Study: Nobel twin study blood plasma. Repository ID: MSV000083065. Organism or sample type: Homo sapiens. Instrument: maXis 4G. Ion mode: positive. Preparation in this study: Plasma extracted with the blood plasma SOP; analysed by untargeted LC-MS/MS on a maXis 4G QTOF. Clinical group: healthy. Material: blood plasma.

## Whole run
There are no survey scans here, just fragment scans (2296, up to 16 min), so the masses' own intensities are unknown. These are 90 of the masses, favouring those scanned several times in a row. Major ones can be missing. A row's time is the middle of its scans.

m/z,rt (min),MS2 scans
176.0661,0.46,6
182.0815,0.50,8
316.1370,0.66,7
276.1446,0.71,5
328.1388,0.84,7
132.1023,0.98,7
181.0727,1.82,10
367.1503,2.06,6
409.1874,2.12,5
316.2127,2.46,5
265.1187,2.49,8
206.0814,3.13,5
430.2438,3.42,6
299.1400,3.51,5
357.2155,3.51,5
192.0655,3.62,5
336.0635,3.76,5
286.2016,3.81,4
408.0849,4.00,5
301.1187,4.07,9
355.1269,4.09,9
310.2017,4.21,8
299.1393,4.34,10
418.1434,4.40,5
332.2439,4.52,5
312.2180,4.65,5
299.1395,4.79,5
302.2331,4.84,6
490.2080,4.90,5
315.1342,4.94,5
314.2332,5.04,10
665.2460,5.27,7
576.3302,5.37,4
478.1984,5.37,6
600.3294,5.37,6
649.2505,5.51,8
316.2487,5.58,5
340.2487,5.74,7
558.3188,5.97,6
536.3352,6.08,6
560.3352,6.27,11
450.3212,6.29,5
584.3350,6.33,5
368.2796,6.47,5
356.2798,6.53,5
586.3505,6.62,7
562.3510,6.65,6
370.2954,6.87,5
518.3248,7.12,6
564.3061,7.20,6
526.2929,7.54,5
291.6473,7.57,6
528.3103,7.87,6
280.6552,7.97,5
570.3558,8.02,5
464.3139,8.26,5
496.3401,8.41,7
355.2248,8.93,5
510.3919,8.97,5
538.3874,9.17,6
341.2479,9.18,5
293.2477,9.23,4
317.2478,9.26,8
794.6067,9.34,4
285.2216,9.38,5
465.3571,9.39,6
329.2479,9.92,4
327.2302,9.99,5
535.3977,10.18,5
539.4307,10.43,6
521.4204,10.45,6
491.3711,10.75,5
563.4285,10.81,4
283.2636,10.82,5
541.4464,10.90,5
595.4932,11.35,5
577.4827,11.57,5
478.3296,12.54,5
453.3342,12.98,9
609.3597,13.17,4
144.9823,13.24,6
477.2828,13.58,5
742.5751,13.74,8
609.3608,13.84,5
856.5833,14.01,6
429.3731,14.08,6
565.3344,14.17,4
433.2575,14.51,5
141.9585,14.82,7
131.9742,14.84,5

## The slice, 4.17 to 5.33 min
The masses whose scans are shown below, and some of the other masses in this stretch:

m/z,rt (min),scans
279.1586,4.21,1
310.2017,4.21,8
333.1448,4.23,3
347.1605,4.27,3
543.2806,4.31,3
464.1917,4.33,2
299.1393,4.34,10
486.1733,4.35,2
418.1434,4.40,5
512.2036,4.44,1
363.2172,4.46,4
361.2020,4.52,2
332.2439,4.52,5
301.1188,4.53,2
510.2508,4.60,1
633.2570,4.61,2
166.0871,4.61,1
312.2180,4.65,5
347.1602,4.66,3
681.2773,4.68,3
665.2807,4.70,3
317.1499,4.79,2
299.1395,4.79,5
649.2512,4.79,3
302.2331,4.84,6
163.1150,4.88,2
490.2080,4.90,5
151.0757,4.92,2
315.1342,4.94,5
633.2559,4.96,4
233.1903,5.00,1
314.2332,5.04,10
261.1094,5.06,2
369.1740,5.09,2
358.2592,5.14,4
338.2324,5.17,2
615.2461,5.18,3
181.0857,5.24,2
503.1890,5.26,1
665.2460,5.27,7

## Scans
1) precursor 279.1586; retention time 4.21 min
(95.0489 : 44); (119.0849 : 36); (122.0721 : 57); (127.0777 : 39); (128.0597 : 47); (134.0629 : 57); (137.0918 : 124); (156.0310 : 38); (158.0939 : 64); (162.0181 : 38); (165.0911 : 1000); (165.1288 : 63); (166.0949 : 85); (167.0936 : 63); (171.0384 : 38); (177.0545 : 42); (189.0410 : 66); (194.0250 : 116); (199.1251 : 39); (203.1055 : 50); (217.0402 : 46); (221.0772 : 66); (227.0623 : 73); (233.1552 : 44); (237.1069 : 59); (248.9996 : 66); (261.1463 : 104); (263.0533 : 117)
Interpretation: C16H23O4+; most likely C16H22O4 as [M+H]+. No structure assigned. (p = 0.82).
Ranked candidates for C16H22O4 [M+H]+: alpha-Cehc, Cc1c(C)c2c(c(C)c1O)CCC(C)(CCC(=O)O)O2 22%; COC(=O)CC1(C)CCc2c(C)c(O)c(C)c(C)c2O1 7%; none of these 71%

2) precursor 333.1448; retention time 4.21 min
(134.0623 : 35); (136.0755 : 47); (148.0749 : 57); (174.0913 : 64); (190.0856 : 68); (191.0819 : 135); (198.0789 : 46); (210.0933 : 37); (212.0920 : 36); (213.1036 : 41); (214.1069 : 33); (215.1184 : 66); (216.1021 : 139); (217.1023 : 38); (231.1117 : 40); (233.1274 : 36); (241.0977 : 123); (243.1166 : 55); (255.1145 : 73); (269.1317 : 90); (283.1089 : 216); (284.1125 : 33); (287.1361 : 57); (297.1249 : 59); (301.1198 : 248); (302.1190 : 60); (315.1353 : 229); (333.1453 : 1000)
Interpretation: Precursor loses H2O to 315.1353, CH4O to 301.1198. C17H21N2O5+; most likely C17H20N2O5 as [M+H]+. No structure assigned. (p = 0.78).
Ranked candidates for C17H20N2O5 [M+H]+: COC(=O)C1=C(C)NC(CO)=C(C(=O)OC)C1c1ccccc1N (in silico) 4%; COc1cc(N=Cc2c(CO)cnc(C)c2O)cc(OC)c1OC 3%; COC(=O)C1=C(C)NC(C)=C(C(=O)OC)C1c1ccccc1NO 3%; none of these 90%

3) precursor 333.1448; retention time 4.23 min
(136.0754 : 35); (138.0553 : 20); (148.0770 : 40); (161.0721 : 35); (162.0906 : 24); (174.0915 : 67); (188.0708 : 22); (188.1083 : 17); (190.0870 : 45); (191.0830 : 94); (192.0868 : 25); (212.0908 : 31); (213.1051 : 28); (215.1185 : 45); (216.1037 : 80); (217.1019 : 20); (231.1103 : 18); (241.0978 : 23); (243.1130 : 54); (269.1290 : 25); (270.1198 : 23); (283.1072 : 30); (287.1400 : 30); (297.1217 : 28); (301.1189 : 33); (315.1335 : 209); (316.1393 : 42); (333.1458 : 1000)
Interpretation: Precursor loses H2O to 315.1335, CH4O to 301.1189, CH2O2 to 287.1400, CH2O2 + H2O to 269.1290. Best ion formula, uncertain: C17H21N2O5+. (p = 0.78)

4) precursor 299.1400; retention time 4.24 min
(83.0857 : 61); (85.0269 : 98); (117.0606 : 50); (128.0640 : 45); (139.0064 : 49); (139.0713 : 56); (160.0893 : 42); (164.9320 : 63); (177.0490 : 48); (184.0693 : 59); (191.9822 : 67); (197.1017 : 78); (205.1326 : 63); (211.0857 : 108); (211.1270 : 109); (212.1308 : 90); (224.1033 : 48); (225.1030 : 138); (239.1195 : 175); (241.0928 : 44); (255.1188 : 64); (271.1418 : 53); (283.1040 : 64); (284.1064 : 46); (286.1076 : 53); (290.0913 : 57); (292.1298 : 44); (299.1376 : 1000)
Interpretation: Precursor loses C2H4O2 to 239.1195. Fragments with one fitting formula: 83.0857 C6H11+.

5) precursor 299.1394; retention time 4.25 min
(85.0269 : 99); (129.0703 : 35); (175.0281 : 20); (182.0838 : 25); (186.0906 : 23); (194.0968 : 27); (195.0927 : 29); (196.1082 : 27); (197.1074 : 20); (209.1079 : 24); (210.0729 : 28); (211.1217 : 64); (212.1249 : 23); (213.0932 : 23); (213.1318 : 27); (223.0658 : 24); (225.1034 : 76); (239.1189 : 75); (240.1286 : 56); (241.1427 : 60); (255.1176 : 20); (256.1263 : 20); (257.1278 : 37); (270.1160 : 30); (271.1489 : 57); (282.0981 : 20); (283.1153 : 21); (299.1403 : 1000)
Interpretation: Precursor loses C2H2O to 257.1278, C2H4O2 to 239.1189. Best ion formula, uncertain: C17H19N2O3+.

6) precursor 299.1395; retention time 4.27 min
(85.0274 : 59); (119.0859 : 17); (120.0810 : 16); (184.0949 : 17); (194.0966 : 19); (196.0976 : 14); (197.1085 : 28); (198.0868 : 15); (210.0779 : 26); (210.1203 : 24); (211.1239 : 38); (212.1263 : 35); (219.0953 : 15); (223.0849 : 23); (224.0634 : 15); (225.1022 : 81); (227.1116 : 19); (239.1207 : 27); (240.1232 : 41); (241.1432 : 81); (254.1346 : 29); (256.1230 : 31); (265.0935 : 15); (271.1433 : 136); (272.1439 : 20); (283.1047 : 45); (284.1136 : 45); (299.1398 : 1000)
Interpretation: Best ion formula, uncertain: C17H19N2O3+.

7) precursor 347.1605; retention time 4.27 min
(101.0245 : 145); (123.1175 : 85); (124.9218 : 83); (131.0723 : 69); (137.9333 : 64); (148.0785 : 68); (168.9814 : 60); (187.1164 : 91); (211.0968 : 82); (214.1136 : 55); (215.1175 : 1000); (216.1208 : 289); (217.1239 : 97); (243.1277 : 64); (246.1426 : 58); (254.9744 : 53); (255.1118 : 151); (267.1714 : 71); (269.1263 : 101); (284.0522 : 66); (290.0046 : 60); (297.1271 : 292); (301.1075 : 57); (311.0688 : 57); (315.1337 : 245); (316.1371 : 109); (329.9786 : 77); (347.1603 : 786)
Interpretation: Precursor loses CH4O to 315.1337, C5H8O4 to 215.1175. C18H23N2O5+; most likely C18H22N2O5 as [M+H]+. No structure assigned. A better scan would help confirm this. (p = 0.75)

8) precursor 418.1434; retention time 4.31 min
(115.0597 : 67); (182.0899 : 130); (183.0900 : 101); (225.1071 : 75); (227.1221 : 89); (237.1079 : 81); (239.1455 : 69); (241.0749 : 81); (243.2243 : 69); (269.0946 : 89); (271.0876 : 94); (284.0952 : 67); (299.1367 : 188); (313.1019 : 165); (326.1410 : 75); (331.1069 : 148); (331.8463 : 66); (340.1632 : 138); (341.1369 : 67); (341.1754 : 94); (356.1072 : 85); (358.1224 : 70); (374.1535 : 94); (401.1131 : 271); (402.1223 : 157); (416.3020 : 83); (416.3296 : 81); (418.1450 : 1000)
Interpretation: Precursor loses CO2 to 374.1535, C2H4O2 to 358.1224.

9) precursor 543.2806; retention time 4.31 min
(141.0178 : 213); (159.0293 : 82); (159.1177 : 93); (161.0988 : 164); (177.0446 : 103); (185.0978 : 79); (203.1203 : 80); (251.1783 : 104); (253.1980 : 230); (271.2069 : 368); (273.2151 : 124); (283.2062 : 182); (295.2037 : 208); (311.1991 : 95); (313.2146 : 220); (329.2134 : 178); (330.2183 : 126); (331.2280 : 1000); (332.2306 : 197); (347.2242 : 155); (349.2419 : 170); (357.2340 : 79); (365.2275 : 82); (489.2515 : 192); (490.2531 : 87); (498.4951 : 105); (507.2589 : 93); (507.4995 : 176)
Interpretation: The ion is C27H43O11+. A better scan would help confirm this.

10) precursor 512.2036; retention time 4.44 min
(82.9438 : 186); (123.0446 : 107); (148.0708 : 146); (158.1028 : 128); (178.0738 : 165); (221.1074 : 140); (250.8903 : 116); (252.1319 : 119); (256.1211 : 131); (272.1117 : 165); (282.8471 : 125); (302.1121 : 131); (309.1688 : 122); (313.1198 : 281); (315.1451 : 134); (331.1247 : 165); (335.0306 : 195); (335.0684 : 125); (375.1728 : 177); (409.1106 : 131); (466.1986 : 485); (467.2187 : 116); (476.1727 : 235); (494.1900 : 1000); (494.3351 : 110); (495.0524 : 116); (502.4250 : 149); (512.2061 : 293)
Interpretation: Precursor loses CH2O2 to 466.1986. Fragments with one fitting formula: 123.0446 C7H7O2+.

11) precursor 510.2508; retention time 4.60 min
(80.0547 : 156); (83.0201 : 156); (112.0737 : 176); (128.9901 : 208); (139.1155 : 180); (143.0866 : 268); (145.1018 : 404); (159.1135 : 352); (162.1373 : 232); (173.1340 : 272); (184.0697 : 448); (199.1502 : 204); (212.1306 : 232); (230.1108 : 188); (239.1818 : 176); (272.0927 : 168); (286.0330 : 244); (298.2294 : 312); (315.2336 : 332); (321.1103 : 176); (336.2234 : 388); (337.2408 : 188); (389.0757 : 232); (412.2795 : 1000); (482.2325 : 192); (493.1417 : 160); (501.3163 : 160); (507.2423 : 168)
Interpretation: Fragments with one fitting formula: 159.1135 C7H15N2O2+, 145.1018 C11H13+.

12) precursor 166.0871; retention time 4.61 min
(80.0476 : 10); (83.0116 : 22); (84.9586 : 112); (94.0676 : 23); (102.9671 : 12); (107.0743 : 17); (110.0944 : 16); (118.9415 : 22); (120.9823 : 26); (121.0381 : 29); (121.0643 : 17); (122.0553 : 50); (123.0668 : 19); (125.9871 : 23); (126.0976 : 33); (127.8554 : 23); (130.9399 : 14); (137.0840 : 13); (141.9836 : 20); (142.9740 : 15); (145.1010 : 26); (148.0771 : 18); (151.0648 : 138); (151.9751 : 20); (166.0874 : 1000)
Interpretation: Precursor loses H2O to 148.0771. Best ion formula, uncertain: C9H12NO2+. A better scan would help confirm this.

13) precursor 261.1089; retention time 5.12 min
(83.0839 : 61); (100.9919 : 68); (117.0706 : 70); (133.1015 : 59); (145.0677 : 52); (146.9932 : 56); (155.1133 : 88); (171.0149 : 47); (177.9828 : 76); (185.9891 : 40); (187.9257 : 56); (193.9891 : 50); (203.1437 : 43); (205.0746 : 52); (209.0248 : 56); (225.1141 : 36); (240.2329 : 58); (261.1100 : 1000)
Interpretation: Best ion formula, uncertain: C13H18NaO4+. A better scan would help confirm this.

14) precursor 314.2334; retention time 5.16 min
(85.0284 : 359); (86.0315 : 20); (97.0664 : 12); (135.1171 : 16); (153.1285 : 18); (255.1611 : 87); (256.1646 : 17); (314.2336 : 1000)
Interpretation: Precursor loses C3H9N to 255.1611. The ion is C17H32NO4+. A better scan would help confirm this. (p = 0.97)

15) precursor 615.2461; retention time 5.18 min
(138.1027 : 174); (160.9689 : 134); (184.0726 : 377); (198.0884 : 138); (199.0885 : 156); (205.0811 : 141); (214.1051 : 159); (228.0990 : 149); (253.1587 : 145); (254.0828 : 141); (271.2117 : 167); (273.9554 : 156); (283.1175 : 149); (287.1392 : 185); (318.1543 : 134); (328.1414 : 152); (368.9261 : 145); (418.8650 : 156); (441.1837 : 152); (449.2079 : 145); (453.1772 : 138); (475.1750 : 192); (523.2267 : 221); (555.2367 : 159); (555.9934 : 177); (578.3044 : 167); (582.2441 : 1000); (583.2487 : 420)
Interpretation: Fragments with one fitting formula: 138.1027 C7H12N3+.

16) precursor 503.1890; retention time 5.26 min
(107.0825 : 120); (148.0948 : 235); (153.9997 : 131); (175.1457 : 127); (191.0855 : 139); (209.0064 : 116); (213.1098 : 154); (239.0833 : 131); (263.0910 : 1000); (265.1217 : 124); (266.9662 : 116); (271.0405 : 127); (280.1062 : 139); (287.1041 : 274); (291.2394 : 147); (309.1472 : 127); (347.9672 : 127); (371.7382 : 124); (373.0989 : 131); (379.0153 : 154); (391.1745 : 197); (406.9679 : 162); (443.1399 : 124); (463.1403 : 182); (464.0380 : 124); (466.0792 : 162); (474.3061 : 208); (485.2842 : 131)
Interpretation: Best ion formula, uncertain: C24H32NaO10+.

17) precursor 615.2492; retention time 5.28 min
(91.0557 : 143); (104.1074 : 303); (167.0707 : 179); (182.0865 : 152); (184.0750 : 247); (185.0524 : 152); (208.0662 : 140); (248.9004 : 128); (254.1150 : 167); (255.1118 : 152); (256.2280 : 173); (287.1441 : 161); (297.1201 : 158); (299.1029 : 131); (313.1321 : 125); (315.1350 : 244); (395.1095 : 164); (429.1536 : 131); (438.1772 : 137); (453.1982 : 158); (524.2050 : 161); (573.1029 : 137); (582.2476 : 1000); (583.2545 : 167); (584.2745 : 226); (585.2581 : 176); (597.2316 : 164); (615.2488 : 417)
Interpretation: Fragments with one fitting formula: 167.0707 C9H11O3+, 104.1074 C5H14NO+. Possible markers: 104.1074 (choline).

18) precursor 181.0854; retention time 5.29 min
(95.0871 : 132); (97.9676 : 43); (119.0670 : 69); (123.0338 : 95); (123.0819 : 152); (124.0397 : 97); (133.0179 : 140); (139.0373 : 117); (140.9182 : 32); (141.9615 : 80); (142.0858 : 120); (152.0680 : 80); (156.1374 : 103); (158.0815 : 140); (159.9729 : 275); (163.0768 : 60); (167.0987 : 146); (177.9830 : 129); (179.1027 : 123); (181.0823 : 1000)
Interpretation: Fragments with one fitting formula: 124.0397 C6H6NO2+.

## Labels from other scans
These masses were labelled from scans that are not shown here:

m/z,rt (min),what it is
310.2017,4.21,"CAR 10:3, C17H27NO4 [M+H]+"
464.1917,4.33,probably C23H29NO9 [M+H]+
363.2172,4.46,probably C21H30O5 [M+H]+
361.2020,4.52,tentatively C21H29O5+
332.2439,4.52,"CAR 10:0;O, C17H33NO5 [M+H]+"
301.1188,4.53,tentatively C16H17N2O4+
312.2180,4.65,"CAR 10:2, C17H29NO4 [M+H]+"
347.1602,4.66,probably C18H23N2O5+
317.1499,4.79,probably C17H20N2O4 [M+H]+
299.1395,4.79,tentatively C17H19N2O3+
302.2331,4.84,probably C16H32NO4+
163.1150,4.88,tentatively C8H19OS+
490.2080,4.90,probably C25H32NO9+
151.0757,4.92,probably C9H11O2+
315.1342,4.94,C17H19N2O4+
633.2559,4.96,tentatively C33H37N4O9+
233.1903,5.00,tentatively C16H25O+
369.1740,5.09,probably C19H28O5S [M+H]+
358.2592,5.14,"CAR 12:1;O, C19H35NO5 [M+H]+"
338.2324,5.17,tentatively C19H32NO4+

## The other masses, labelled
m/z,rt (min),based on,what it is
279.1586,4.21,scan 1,probably C16H22O4 [M+H]+
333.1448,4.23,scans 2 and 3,probably C17H20N2O5 [M+H]+
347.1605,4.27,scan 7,probably C18H22N2O5 [M+H]+
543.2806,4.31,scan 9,probably C27H43O11+
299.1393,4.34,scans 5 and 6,tentatively C17H19N2O3+
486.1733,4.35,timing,probably [M+Na]+ of the molecule that gives 464.1917 (C23H29NO9)
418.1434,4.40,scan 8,unassigned
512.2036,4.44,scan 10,unassigned
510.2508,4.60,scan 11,unassigned
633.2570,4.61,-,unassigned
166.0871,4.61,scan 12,tentatively C9H12NO2+
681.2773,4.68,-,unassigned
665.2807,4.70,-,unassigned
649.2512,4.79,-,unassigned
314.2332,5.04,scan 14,probably C17H32NO4+
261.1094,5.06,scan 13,tentatively C13H18NaO4+
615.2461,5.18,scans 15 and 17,unassigned
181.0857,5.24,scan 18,unassigned
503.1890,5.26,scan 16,tentatively C24H32NaO10+
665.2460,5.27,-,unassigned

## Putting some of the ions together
- At 4.33 min, 2 masses probably come from one molecule, C23H29NO9: 464.1917 [M+H]+ and 486.1733 [M+Na]+.